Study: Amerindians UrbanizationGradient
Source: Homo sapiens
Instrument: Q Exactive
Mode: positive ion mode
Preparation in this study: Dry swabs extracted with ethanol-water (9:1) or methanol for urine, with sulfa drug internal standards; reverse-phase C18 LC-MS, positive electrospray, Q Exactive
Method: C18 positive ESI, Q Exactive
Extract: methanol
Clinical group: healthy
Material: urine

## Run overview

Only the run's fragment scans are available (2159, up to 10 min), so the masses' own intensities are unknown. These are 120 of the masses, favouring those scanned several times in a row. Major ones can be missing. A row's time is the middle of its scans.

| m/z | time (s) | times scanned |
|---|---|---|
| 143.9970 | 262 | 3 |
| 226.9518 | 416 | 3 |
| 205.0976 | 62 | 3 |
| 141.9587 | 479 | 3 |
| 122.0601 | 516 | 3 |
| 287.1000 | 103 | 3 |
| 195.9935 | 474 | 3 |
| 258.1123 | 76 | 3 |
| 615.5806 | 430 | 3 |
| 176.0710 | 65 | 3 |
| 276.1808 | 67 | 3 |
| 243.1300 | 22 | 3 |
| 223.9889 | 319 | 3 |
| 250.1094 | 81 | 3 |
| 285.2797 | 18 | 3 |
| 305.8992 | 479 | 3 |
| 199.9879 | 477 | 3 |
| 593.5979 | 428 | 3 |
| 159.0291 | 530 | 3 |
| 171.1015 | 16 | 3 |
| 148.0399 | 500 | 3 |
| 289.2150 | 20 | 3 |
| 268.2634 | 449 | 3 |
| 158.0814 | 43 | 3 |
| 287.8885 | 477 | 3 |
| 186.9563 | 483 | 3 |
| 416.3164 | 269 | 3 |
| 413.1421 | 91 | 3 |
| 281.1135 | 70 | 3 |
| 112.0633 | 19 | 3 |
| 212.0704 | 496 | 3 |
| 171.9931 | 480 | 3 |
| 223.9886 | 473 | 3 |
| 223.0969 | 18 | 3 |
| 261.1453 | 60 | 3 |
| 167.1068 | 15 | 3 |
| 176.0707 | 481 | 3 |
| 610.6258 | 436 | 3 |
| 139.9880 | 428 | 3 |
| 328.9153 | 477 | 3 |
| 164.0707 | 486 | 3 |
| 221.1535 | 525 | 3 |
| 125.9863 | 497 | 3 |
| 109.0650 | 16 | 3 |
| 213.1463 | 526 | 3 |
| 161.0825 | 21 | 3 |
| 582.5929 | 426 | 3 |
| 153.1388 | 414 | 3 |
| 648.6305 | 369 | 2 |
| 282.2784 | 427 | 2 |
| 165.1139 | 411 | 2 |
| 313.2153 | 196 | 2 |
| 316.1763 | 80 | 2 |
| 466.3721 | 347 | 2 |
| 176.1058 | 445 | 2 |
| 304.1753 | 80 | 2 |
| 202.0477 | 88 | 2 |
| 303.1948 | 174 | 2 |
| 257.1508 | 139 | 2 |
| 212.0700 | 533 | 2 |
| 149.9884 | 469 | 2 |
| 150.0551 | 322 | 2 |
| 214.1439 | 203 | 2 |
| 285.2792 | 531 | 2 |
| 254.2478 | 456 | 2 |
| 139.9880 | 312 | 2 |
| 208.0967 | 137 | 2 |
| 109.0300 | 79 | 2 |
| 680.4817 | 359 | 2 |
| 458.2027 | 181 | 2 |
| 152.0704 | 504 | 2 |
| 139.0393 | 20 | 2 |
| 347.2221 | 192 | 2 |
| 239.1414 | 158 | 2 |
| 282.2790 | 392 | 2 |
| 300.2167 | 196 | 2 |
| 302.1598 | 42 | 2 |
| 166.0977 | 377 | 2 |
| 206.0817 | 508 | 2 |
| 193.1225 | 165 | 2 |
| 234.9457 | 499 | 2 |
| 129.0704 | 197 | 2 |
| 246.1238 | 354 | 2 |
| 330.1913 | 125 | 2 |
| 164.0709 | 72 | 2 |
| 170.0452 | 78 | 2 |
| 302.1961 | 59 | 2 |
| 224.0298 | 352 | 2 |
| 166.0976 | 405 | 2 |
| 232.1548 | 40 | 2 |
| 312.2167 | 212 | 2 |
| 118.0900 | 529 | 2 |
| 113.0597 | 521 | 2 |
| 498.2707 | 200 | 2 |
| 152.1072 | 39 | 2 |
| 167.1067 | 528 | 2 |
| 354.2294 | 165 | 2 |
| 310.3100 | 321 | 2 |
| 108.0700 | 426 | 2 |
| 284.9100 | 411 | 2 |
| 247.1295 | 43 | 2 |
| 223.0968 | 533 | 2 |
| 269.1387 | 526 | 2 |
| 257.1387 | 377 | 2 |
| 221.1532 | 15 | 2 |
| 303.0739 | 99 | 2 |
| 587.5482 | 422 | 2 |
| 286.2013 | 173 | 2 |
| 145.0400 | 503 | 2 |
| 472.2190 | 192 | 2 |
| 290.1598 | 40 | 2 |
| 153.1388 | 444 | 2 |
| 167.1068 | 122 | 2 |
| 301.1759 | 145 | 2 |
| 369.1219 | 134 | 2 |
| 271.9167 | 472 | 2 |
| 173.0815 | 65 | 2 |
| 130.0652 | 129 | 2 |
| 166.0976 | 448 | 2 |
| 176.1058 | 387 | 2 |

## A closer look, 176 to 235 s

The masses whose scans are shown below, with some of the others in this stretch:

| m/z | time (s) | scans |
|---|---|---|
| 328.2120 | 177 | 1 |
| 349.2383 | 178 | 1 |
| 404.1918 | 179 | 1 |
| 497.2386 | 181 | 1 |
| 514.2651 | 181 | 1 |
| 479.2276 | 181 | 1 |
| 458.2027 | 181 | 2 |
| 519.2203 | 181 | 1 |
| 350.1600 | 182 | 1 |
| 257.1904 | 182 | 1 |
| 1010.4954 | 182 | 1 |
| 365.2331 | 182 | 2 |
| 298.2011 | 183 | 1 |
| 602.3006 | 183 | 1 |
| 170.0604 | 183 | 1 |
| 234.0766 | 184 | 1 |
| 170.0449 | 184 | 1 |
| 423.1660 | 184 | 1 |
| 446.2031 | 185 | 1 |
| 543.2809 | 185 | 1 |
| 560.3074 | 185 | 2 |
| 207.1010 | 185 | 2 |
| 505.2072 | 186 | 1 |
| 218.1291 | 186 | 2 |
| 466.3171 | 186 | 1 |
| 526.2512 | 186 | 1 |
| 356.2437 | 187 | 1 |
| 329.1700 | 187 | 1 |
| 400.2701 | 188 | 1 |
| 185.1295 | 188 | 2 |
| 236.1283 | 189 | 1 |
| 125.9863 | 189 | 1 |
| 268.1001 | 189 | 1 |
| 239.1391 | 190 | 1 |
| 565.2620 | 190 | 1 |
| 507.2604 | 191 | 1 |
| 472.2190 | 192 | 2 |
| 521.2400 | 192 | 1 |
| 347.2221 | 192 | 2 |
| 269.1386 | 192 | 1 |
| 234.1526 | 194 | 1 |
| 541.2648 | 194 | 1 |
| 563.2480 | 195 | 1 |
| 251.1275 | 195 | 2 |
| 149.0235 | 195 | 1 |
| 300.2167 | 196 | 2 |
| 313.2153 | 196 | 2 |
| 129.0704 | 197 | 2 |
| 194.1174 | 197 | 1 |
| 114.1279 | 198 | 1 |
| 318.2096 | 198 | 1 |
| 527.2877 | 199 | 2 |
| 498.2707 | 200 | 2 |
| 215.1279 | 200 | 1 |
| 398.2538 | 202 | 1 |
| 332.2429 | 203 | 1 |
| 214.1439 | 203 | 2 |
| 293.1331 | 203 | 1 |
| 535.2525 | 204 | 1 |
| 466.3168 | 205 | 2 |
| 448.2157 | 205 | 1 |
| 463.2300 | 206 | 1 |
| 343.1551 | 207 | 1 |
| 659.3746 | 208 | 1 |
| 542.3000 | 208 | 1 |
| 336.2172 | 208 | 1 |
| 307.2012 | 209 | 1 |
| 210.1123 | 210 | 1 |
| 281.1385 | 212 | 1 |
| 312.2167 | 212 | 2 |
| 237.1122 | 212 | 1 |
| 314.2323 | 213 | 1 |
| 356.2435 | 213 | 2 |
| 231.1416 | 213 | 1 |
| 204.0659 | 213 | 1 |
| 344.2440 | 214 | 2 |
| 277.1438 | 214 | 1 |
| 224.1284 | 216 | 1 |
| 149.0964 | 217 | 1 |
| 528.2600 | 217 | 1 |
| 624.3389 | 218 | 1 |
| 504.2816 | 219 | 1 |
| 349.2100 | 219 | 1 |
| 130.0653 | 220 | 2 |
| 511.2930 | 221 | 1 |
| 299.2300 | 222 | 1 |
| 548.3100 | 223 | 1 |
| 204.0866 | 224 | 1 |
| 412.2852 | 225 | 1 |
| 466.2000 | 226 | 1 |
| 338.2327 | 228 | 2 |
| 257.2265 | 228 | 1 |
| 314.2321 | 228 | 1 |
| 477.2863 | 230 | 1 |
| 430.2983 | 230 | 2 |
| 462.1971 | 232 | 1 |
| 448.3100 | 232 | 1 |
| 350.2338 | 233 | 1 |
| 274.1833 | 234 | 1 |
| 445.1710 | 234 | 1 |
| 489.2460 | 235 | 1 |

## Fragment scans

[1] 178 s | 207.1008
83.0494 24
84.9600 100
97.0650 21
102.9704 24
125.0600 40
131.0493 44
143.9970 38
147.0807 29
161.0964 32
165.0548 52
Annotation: Ion formula probably C12H15O3+. This scan alone may not settle the call. Estimated probability 0.81.
Peak assignments: 83.0494: C5H7O+; 97.0650: C6H9O+; 125.0600: C7H9O2+; 131.0493: C9H7O+; 147.0807: C10H11O+; 161.0964: C11H13O+; 165.0548: C9H9O3+

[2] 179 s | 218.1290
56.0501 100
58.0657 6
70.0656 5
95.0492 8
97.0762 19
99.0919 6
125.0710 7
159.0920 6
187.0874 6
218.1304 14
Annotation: [M+H]+ of C12H15N3O, probably Noramidopyrine, CNc1c(C)n(C)n(-c2ccccc2)c1=O. Estimated probability 0.75.
Candidates for C12H15N3O [M+H]+, with the chance of each: Noramidopyrine, CNc1c(C)n(C)n(-c2ccccc2)c1=O, p=75%; other, p=25%
Peak assignments: 56.0501: C3H6N+; 58.0657: C3H8N+; 70.0656: C4H8N+; 95.0492: C6H7O+; 97.0762: C5H9N2+; 99.0919: C5H11N2+; 125.0710: C6H9N2O+; 159.0920: C10H11N2+; 187.0874: C11H11N2O+; 218.1304: C12H16N3O+ (precursor)

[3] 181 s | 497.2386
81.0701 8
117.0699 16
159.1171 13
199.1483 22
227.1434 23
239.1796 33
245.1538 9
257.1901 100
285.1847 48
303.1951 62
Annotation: Ion C25H37O10+, likely [M+H]+ of C25H36O10; structure open. Estimated probability 0.87.
Peak assignments: 81.0701: C6H9+; 117.0699: C9H9+; 159.1171: C12H15+; 199.1483: C15H19+; 227.1434: C16H19O+; 239.1796: C18H23+; 245.1538: C16H21O2+; 257.1901: C18H25O+; 285.1847: C19H25O2+; 303.1951: C19H27O3+

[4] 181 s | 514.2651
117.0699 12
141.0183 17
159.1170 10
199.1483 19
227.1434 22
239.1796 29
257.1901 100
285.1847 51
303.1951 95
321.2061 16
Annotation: Comes out with scan 3, and the two masses fit one molecule, C25H36O10, as [M+H]+ there and [M+NH4]+ here. That would make the ion C25H40NO10+.
Peak assignments: 117.0699: C9H9+; 141.0183: C6H5O4+; 159.1170: C12H15+; 199.1483: C15H19+; 227.1434: C16H19O+; 239.1796: C18H23+; 257.1901: C18H25O+; 285.1847: C19H25O2+; 303.1951: C19H27O3+; 321.2061: C19H29O4+

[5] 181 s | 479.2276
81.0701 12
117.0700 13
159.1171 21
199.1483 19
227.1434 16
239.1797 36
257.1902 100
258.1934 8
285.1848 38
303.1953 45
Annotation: Appears at about the same time as scan 3, and the two masses fit one molecule, C25H36O10, as [M+H]+ there and [M+H-H2O]+ here. So this ion is probably C25H35O9+.
Peak assignments: 81.0701: C6H9+; 117.0700: C9H9+; 159.1171: C12H15+; 199.1483: C15H19+; 227.1434: C16H19O+; 239.1797: C18H23+; 257.1902: C18H25O+; 285.1848: C19H25O2+; 303.1953: C19H27O3+

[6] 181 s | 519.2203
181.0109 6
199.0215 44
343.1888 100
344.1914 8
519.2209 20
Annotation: Comes out with scan 3, and the two masses fit one molecule, C25H36O10, as [M+H]+ there and [M+Na]+ here. So this ion is probably C25H36NaO10+.
Peak assignments: 181.0109: C6H6NaO5+; 199.0215: C6H8NaO6+; 343.1888: C19H28NaO4+; 519.2209: C25H36NaO10+ (precursor)

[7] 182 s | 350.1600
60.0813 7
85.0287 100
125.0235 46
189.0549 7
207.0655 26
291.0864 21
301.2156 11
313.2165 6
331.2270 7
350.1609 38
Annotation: The ion is C18H24NO6+. Estimated probability 0.99.
Peak assignments: 60.0813: C3H10N+; 85.0287: C4H5O2+; 125.0235: C6H5O3+; 189.0549: C11H9O3+; 207.0655: C11H11O4+; 291.0864: C15H15O6+; 350.1609: C18H24NO6+ (precursor)

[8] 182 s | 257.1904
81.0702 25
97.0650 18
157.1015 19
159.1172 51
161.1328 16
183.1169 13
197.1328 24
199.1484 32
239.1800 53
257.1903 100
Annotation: The ion is C18H25O+. Estimated probability 1.00.
Peak assignments: 81.0702: C6H9+; 97.0650: C6H9O+; 157.1015: C12H13+; 159.1172: C12H15+; 161.1328: C12H17+; 183.1169: C14H15+; 197.1328: C15H17+; 199.1484: C15H19+; 239.1800: C18H23+; 257.1903: C18H25O+ (precursor)

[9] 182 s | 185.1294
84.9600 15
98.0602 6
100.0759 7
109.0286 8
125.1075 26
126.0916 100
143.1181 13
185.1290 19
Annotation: Ion C9H17N2O2+, likely [M+H]+ of C9H16N2O2; structure open. Estimated probability 0.80.
Candidates for C9H16N2O2 [M+H]+, with the chance of each: N-[3-(2-oxopyrrolidin-1-yl)propyl]acetamide, CC(=O)NCCCN1CCCC1=O, p=35%; other, p=65%
Peak assignments: 98.0602: C5H8NO+; 100.0759: C5H10NO+; 125.1075: C7H13N2+; 126.0916: C7H12NO+; 143.1181: C7H15N2O+; 185.1290: C9H17N2O2+ (precursor)

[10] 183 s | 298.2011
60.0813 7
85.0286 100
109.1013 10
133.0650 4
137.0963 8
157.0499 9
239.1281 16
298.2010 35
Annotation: Fragments are those of a acylcarnitine. Mass fits CAR 9:2, C16H27NO4, as [M+H]+.
Peak assignments: 60.0813: C3H10N+; 85.0286: C4H5O2+; 109.1013: C8H13+; 133.0650: C9H9O+; 137.0963: C9H13O+; 157.0499: C7H9O4+; 239.1281: C13H19O4+; 298.2010: C16H28NO4+ (precursor)

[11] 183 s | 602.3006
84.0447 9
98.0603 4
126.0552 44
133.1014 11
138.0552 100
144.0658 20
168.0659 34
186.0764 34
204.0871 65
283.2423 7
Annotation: Ion formula probably C29H48NO10S+. Estimated probability 0.61.
Peak assignments: 84.0447: C4H6NO+; 98.0603: C5H8NO+; 126.0552: C6H8NO2+; 133.1014: C10H13+; 138.0552: C7H8NO2+; 144.0658: C6H10NO3+; 168.0659: C8H10NO3+; 186.0764: C8H12NO4+; 204.0871: C8H14NO5+; 283.2423: C21H31+

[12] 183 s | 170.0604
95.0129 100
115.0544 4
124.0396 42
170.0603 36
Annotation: The ion is C11H8NO+. This scan alone may not settle the call. Much of the strong signal is not assigned to this ion.

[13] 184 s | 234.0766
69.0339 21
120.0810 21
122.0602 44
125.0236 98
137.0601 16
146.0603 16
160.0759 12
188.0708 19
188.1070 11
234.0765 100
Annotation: Ion C12H12NO4+, likely [M+H]+ of C12H11NO4; structure open. Estimated probability 0.97.
Peak assignments: 69.0339: C4H5O+; 120.0810: C8H10N+; 122.0602: C7H8NO+; 125.0236: C6H5O3+; 137.0601: C8H9O2+; 146.0603: C9H8NO+; 160.0759: C10H10NO+; 188.0708: C11H10NO2+; 234.0765: C12H12NO4+ (precursor)

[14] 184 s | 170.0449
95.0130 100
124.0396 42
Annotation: Likely N-(2-furoyl)glycine, O=C(O)CNC(=O)c1ccco1 or a close isomer (C7H7NO4, [M+H]+). Estimated probability 0.84. Class: Carboxylic acids and derivatives.
Candidates for C7H7NO4 [M+H]+, with the chance of each: N-(2-furoyl)glycine, O=C(O)CNC(=O)c1ccco1, p=47%; other, p=53%
Peak assignments: 95.0130: C5H3O2+; 124.0396: C6H6NO2+

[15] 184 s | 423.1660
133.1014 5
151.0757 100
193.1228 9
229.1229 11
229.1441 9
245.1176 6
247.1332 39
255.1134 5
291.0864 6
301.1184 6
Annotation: The ion is C21H27O9+. Estimated probability 0.98.
Peak assignments: 133.1014: C10H13+; 151.0757: C9H11O2+; 193.1228: C12H17O2+; 229.1229: C15H17O2+; 229.1441: C12H21O4+; 245.1176: C15H17O3+; 247.1332: C15H19O3+; 291.0864: C15H15O6+

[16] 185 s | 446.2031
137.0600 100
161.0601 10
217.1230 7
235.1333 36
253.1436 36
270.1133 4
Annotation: Ion C20H32NO10+, likely [M+NH4]+ of C20H28O10; structure open. Estimated probability 0.99.
Peak assignments: 137.0600: C8H9O2+; 161.0601: C10H9O2+; 217.1230: C14H17O2+; 235.1333: C14H19O3+; 253.1436: C14H21O4+

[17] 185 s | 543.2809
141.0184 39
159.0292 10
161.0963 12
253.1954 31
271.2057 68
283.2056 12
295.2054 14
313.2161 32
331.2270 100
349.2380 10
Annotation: Ion C27H43O11+, likely [M+H]+ of C27H42O11; structure open. Estimated probability 0.94. Class: Steroids and steroid derivatives.
Candidates for C27H42O11 [M+H]+, with the chance of each: CC12CCC(OC3OC(C(=O)O)C(O)C(O)C3O)CC1CCC1C2C(=O)CC2(C)C1CCC2(O)C(O)CO, p=16%; Cortolone-3-glucuronide, CC12CC(OC3OC(C(=O)O)C(O)C(O)C3O)CCC1CCC1C2C(=O)CC2(C)C1CCC2(O)C(O)CO, p=7%; CC12CCC(O)CC1CCC1C2C(O)CC2(C)C1CCC2(O)C(=O)COC1OC(C(=O)O)C(O)C(O)C1O, p=4%; other, p=73%
Peak assignments: 141.0184: C6H5O4+; 159.0292: C6H7O5+; 161.0963: C11H13O+; 253.1954: C19H25+; 271.2057: C19H27O+; 283.2056: C20H27O+; 295.2054: C21H27O+; 313.2161: C21H29O2+; 331.2270: C21H31O3+; 349.2380: C21H33O4+

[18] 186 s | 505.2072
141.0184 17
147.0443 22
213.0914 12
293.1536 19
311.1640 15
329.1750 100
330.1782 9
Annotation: Ion C26H33O10+, likely [M+H]+ of C26H32O10; structure open. Estimated probability 0.93.
Peak assignments: 141.0184: C6H5O4+; 147.0443: C9H7O2+; 213.0914: C14H13O2+; 293.1536: C20H21O2+; 311.1640: C20H23O3+; 329.1750: C20H25O4+

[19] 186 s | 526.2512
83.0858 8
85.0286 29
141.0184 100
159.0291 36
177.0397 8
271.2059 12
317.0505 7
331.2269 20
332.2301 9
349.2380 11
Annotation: Ion C22H40NO13+, likely [M+NH4]+ of C22H36O13; structure open. Estimated probability 0.92.
Peak assignments: 83.0858: C6H11+; 85.0286: C4H5O2+; 141.0184: C6H5O4+; 159.0291: C6H7O5+; 177.0397: C6H9O6+; 271.2059: C19H27O+; 331.2269: C21H31O3+; 349.2380: C21H33O4+

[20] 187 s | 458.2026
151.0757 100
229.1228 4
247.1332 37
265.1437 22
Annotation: Ion C21H32NO10+, likely [M+NH4]+ of C21H28O10; structure open. Estimated probability 0.99. Class: Organooxygen compounds.
Candidates for C21H28O10 [M+NH4]+, with the chance of each: gamma-CEHC glucuronide, Cc1c(OC2OC(C(=O)O)C(O)C(O)C2O)cc2c(c1C)OC(C)(CCC(=O)O)CC2, p=45%; other, p=55%
Peak assignments: 151.0757: C9H11O2+; 229.1228: C15H17O2+; 247.1332: C15H19O3+; 265.1437: C15H21O4+

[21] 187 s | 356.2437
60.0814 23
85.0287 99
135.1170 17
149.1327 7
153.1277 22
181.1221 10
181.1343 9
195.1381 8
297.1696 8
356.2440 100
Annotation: CAR 12:2;O, C19H33NO5, [M+H]+; acylcarnitine by its class-specific fragments.
Peak assignments: 60.0814: C3H10N+; 85.0287: C4H5O2+; 135.1170: C10H15+; 149.1327: C11H17+; 153.1277: C10H17O+; 181.1221: C11H17O2+; 195.1381: C12H19O2+; 297.1696: C16H25O5+; 356.2440: C19H34NO5+ (precursor)

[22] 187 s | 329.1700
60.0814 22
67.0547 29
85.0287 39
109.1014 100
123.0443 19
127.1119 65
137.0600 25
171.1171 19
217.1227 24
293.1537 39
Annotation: Small ions: 171.1171 C13H15+, 109.1014 C8H13+, 85.0287 C4H5O2+, 67.0547 C5H7+, 60.0814 C3H10N+.

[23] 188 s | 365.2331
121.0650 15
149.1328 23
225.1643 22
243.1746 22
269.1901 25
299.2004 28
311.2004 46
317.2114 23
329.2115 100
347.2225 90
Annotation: [M+H]+ of C21H32O5; a weak lead is Tetrahydrocortisone, CC12CCC(O)CC1CCC1C2C(=O)CC2(C)C1CCC2(O)C(=O)CO or something close to it. Estimated probability 0.65. Class: Steroids and steroid derivatives.
Candidates for C21H32O5 [M+H]+, with the chance of each: Tetrahydrocortisone, CC12CCC(O)CC1CCC1C2C(=O)CC2(C)C1CCC2(O)C(=O)CO, p=44%; 18-Hydroxy-11-dehydrotetrahydrocorticosterone, CC12CCC(O)CC1CCC1C2C(=O)CC2(CO)C(C(=O)CO)CCC12, p=9%; CC12C=CC(=O)CC1CCC1C2CCC2(C)C1C(O)CC2(O)C(O)CO, p=4%; CC12C(=CC(=O)CC1O)CCC1C2CCC2(C)C1CCC2(O)C(O)CO, p=4%; other, p=39%
Peak assignments: 121.0650: C8H9O+; 149.1328: C11H17+; 243.1746: C17H23O+; 269.1901: C19H25O+; 299.2004: C20H27O2+; 311.2004: C21H27O2+; 317.2114: C20H29O3+; 329.2115: C21H29O3+; 347.2225: C21H31O4+

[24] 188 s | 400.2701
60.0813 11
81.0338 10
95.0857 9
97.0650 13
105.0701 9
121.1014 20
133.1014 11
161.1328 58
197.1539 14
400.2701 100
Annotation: Tentatively the lipid CAR 14:2;O2 (C21H37NO6, [M+H]+). Estimated probability 0.59.
Peak assignments: 60.0813: C3H10N+; 81.0338: C5H5O+; 95.0857: C7H11+; 97.0650: C6H9O+; 105.0701: C8H9+; 121.1014: C9H13+; 133.1014: C10H13+; 161.1328: C12H17+; 197.1539: C12H21O2+; 400.2701: C21H38NO6+ (precursor)

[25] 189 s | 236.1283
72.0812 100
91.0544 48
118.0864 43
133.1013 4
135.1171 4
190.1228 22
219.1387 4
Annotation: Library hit: CC(C)C(NC(=O)Cc1ccccc1)C(=O)O; C13H17NO3; [M+H]+. Stereochemistry is not determined.
Peak assignments: 72.0812: C4H10N+ valine immonium; 91.0544: C7H7+ benzyl/tropylium; 118.0864: C5H12NO2+ (*NC(C(=O)O)C(C)C); 190.1228: C12H16NO+

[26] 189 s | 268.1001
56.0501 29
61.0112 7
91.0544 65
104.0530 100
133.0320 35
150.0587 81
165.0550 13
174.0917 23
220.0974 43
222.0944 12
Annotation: Level 2: C13H17NO3S | [M+H]+ | C(CCSC)(NC(=O)Cc1ccccc1)C(=O)O A positional isomer or stereoisomer could give the same spectrum.
Peak assignments: 56.0501: C3H6N+; 61.0112: C2H5S+; 91.0544: C7H7+ benzyl/tropylium; 104.0530: C4H10NS+; 133.0320: C5H9O2S+ (*C(CCSC)C(=O)O); 150.0587: C5H12NO2S+ (*NC(CCSC)C(=O)O); 174.0917: C11H12NO+; 220.0974: C12H14NO3+; 222.0944: C12H16NOS+

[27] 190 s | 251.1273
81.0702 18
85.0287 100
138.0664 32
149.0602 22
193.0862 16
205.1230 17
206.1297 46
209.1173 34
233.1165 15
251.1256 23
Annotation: The ion is C14H19O4+. Estimated probability 0.99.
Peak assignments: 81.0702: C6H9+; 85.0287: C4H5O2+; 149.0602: C9H9O2+; 193.0862: C11H13O3+; 205.1230: C13H17O2+; 206.1297: C13H18O2+•; 209.1173: C12H17O3+; 233.1165: C14H17O3+; 251.1256: C14H19O4+ (precursor)

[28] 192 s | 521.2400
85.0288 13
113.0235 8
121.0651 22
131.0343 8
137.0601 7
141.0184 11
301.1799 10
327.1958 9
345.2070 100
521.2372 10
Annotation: Ion C27H37O10+, likely [M+H]+ of C27H36O10; structure open. Estimated probability 0.97.
Candidates for C27H36O10 [M+H]+, with the chance of each: CC12CCC(=O)C=C1CCC1C2C(=O)CC2(C)C(C(=O)COC3OC(C(=O)O)C(O)C(O)C3O)CCC12 (in silico), p=9%; CC12CCC(=O)C=C1C(=O)CC1C2CCC2(C)C(C(=O)COC3OC(C(=O)O)C(O)C(O)C3O)CCC12, p=3%; CC12CCC(=O)C=C1CCC1C2C(=O)CC2(C)C(C(=O)COC(=O)C(O)C(O)C(O)C(O)C=O)CCC12 (in silico), p=3%; other, p=85%
Peak assignments: 85.0288: C4H5O2+; 113.0235: C5H5O3+; 121.0651: C8H9O+; 131.0343: C5H7O4+; 137.0601: C8H9O2+; 141.0184: C6H5O4+; 301.1799: C19H25O3+; 327.1958: C21H27O3+; 345.2070: C21H29O4+; 521.2372: C27H37O10+ (precursor)

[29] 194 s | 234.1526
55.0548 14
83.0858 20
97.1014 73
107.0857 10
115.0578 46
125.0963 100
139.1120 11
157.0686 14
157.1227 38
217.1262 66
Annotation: Ion C11H24NO2S+, likely [M+NH4]+ of C11H20O2S; structure open. Estimated probability 0.75.
Peak assignments: 55.0548: C4H7+; 83.0858: C6H11+; 97.1014: C7H13+; 107.0857: C8H11+; 115.0578: C6H11S+; 125.0963: C8H13O+; 139.1120: C9H15O+; 157.0686: C8H13OS+; 157.1227: C9H17O2+; 217.1262: C11H21O2S+

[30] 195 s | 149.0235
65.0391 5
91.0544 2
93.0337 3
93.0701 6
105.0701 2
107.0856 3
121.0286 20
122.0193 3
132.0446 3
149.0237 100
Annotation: The ion is C8H5O3+. Estimated probability 1.00.
Peak assignments: 65.0391: C5H5+; 93.0337: C6H5O+; 121.0286: C7H5O2+; 149.0237: C8H5O3+ (precursor)

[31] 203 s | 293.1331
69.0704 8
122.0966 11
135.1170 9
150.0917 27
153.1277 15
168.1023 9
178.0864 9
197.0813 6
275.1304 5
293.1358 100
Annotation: Tentative formulas, best first: C11H21N2O7+, score 0.09. Small ions: 150.0917 C9H12NO+, 135.1170 C10H15+, 122.0966 C8H12N+, 69.0704 C5H9+.

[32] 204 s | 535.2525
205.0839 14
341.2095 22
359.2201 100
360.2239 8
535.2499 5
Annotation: Ion C26H40NaO10+, likely [M+Na]+ of C26H40O10; structure open. Estimated probability 0.99.
Peak assignments: 205.0839: C10H14NaO3+; 341.2095: C20H30NaO3+; 359.2201: C20H32NaO4+; 535.2499: C26H40NaO10+ (precursor)

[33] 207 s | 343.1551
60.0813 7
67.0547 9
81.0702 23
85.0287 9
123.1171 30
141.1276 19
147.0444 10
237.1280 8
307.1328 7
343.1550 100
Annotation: The ion is C20H23O5+. Estimated probability 0.93.
Peak assignments: 67.0547: C5H7+; 81.0702: C6H9+; 85.0287: C4H5O2+; 123.1171: C9H15+; 141.1276: C9H17O+; 147.0444: C9H7O2+; 237.1280: C17H17O+; 307.1328: C20H19O3+; 343.1550: C20H23O5+ (precursor)

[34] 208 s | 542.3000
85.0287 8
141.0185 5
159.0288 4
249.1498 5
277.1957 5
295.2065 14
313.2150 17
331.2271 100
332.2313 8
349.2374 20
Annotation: Ion C27H44NO10+, likely [M+NH4]+ of C27H40O10; structure open. Estimated probability 0.92.
Candidates for C27H40O10 [M+NH4]+, with the chance of each: CC12CC(=O)C3C(CCC4CC(O)CCC43C)C1CCC2C(=O)COC1OC(C(=O)O)C(O)C(O)C1O, p=7%; CC12CC(=O)C3C(CCC4CC(OC5OC(C(=O)O)C(O)C(O)C5O)CCC43C)C1CCC2C(=O)CO, p=6%; other, p=87%
Peak assignments: 85.0287: C4H5O2+; 141.0185: C6H5O4+; 159.0288: C6H7O5+; 249.1498: C15H21O3+; 277.1957: C21H25+; 295.2065: C21H27O+; 313.2150: C21H29O2+; 331.2271: C21H31O3+; 349.2374: C21H33O4+

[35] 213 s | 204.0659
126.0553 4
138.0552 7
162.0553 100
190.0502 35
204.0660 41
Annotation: Ion C11H10NO3+, likely [M+H]+ of C11H9NO3; structure open. Estimated probability 0.96.
Candidates for C11H9NO3 [M+H]+, with the chance of each: methyl 4-oxo-1H-quinoline-2-carboxylate, COC(=O)c1cc(=O)c2ccccc2[nH]1, p=25%; other, p=75%
Peak assignments: 138.0552: C7H8NO2+; 162.0553: C9H8NO2+; 190.0502: C10H8NO3+; 204.0660: C11H10NO3+ (precursor)

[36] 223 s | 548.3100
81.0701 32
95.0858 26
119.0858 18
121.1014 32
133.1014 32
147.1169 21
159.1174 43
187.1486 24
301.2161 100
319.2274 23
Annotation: Ion C26H46NO11+, likely [M+NH4]+ of C26H42O11; structure open. Estimated probability 0.98.
Peak assignments: 81.0701: C6H9+; 95.0858: C7H11+; 119.0858: C9H11+; 121.1014: C9H13+; 133.1014: C10H13+; 147.1169: C11H15+; 159.1174: C12H15+; 187.1486: C14H19+; 301.2161: C20H29O2+; 319.2274: C20H31O3+

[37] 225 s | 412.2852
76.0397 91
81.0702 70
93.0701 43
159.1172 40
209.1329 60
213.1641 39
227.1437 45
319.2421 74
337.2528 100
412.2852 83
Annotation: The ion is C26H38NO3+. May be an in-source fragment. Estimated probability 0.99.
Peak assignments: 76.0397: C2H6NO2+; 81.0702: C6H9+; 93.0701: C7H9+; 159.1172: C12H15+; 209.1329: C16H17+; 213.1641: C16H21+; 227.1437: C16H19O+; 319.2421: C24H31+; 337.2528: C24H33O+; 412.2852: C26H38NO3+ (precursor)

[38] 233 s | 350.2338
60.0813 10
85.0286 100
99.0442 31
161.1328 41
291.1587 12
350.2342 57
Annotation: The ion is C20H32NO4+. Estimated probability 1.00. Class: Fatty Acyls.
Peak assignments: 60.0813: C3H10N+; 85.0286: C4H5O2+; 99.0442: C5H7O2+; 161.1328: C12H17+; 291.1587: C17H23O4+; 350.2342: C20H32NO4+ (precursor)

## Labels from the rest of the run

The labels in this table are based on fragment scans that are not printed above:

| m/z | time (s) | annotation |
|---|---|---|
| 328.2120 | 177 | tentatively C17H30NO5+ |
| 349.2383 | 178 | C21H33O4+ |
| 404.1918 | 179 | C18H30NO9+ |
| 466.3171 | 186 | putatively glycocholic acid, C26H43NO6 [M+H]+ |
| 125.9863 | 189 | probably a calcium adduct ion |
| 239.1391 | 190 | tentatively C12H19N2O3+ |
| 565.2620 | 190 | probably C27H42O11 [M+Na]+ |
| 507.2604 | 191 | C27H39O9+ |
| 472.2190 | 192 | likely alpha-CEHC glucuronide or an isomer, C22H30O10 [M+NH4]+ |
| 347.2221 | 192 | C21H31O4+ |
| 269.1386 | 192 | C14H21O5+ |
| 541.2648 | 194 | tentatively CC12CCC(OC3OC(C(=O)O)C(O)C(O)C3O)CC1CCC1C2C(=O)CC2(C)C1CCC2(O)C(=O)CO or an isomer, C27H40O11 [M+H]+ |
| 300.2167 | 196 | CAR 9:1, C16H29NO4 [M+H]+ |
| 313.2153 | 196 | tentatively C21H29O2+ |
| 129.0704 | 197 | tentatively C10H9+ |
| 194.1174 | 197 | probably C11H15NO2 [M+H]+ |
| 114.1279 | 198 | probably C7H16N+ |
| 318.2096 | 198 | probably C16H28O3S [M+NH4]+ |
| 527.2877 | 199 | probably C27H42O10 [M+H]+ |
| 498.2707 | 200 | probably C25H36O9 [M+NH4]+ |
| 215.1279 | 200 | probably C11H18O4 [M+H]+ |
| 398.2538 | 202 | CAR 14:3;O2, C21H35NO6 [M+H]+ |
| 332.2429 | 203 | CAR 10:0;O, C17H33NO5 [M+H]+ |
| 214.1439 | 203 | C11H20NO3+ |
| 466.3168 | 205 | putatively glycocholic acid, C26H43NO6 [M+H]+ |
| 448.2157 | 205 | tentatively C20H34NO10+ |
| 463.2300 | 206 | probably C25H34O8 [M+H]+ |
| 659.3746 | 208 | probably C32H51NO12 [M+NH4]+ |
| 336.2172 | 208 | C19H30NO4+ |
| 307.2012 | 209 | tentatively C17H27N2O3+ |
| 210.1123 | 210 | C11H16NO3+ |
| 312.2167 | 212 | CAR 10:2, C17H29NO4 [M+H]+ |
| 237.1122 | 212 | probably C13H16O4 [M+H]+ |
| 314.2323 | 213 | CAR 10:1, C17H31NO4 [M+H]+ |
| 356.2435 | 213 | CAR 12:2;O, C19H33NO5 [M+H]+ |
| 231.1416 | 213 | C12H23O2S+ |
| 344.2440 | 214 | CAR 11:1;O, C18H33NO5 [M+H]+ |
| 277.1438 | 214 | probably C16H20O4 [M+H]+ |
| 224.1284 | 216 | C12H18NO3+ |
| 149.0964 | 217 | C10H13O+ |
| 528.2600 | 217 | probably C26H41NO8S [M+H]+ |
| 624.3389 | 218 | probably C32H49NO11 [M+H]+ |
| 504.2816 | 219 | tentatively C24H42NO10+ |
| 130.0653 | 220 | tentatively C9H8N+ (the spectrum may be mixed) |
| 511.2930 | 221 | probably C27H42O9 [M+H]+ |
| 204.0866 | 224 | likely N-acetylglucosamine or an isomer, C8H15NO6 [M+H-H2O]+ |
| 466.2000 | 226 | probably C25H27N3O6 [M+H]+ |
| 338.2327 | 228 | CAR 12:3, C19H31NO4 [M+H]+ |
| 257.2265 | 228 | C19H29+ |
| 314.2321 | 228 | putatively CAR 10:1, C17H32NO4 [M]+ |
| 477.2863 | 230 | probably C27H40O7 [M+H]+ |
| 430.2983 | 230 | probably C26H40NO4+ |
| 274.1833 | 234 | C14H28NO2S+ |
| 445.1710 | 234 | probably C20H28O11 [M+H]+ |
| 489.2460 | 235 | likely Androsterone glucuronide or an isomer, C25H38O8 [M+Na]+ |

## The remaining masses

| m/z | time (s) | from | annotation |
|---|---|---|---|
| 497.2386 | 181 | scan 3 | probably C25H36O10 [M+H]+ |
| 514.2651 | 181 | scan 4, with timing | probably [M+NH4]+ of the molecule that gives 497.2386 (C25H36O10) |
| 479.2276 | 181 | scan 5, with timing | probably [M+H-H2O]+ of the molecule that gives 497.2386 (C25H36O10) |
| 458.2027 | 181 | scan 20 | probably C21H28O10 [M+NH4]+ |
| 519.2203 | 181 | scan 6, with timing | probably [M+Na]+ of the molecule that gives 497.2386 (C25H36O10) |
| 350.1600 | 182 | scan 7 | C18H24NO6+ |
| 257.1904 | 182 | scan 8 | C18H25O+ |
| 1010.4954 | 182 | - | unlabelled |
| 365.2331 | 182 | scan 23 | tentatively Tetrahydrocortisone or an isomer, C21H32O5 [M+H]+ |
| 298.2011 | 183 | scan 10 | CAR 9:2, C16H27NO4 [M+H]+ |
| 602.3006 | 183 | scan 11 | tentatively C29H48NO10S+ |
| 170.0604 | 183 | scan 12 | probably C11H8NO+ (the spectrum may be mixed) |
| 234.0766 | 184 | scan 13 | probably C12H11NO4 [M+H]+ |
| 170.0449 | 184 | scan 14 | likely N-(2-furoyl)glycine or an isomer, C7H7NO4 [M+H]+ |
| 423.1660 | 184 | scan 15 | C21H27O9+ |
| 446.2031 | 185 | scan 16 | probably C20H28O10 [M+NH4]+ |
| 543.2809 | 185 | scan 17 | probably C27H42O11 [M+H]+ |
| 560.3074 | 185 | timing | probably [M+NH4]+ of the molecule that gives 543.2809 (C27H42O11) |
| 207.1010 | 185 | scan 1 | tentatively C12H15O3+ |
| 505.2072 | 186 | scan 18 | probably C26H32O10 [M+H]+ |
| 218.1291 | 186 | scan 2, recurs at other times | likely Noramidopyrine, C12H15N3O [M+H]+ (perhaps background, or a peak's tail) |
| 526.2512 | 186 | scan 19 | probably C22H36O13 [M+NH4]+ |
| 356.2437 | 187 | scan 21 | CAR 12:2;O, C19H33NO5 [M+H]+ |
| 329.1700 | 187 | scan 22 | unlabelled |
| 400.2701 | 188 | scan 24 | tentatively CAR 14:2;O2, C21H37NO6 [M+H]+ |
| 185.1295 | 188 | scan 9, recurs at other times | probably C9H16N2O2 [M+H]+ (perhaps background, or a peak's tail) |
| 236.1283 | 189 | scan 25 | putatively CC(C)C(NC(=O)Cc1ccccc1)C(=O)O, C13H17NO3 [M+H]+ |
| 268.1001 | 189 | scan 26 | putatively CSCCC(NC(=O)Cc1ccccc1)C(=O)O, C13H17NO3S [M+H]+ |
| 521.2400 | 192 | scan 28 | probably C27H36O10 [M+H]+ |
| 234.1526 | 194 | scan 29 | probably C11H20O2S [M+NH4]+ |
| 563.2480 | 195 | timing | probably [M+Na]+ of the molecule that gives 541.2648 (C27H40O11) |
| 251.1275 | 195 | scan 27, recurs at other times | C14H19O4+ (perhaps background, or a peak's tail) |
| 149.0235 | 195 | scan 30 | C8H5O3+ |
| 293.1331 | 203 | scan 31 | unlabelled |
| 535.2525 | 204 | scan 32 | probably C26H40O10 [M+Na]+ |
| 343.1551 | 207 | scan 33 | C20H23O5+ |
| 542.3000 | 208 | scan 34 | probably C27H40O10 [M+NH4]+ |
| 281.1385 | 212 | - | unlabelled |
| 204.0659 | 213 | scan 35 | probably C11H9NO3 [M+H]+ |
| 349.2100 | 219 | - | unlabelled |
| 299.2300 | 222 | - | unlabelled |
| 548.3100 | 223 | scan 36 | probably C26H42O11 [M+NH4]+ |
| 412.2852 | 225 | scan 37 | C26H38NO3+ |
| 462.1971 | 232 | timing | probably [M+NH4]+ of the molecule that gives 445.1710 (C20H28O11) |
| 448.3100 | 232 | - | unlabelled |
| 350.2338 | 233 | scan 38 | C20H32NO4+ |

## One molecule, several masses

- At 181 s, 4 masses probably come from one molecule, C25H36O10: 497.2386 [M+H]+, 519.2203 [M+Na]+, 514.2651 [M+NH4]+ and 479.2276 [M+H-H2O]+.
- At 185 s, 2 masses probably come from one molecule, C27H42O11: 543.2809 [M+H]+ and 560.3074 [M+NH4]+.
- At 194 s, 2 masses probably come from one molecule, tentatively CC12CCC(OC3OC(C(=O)O)C(O)C(O)C3O)CC1CCC1C2C(=O)CC2(C)C1CCC2(O)C(=O)CO or an isomer (C27H40O11): 541.2648 [M+H]+ and 563.2480 [M+Na]+.
- At 234 s, 2 masses probably come from one molecule, C20H28O11: 445.1710 [M+H]+ and 462.1971 [M+NH4]+.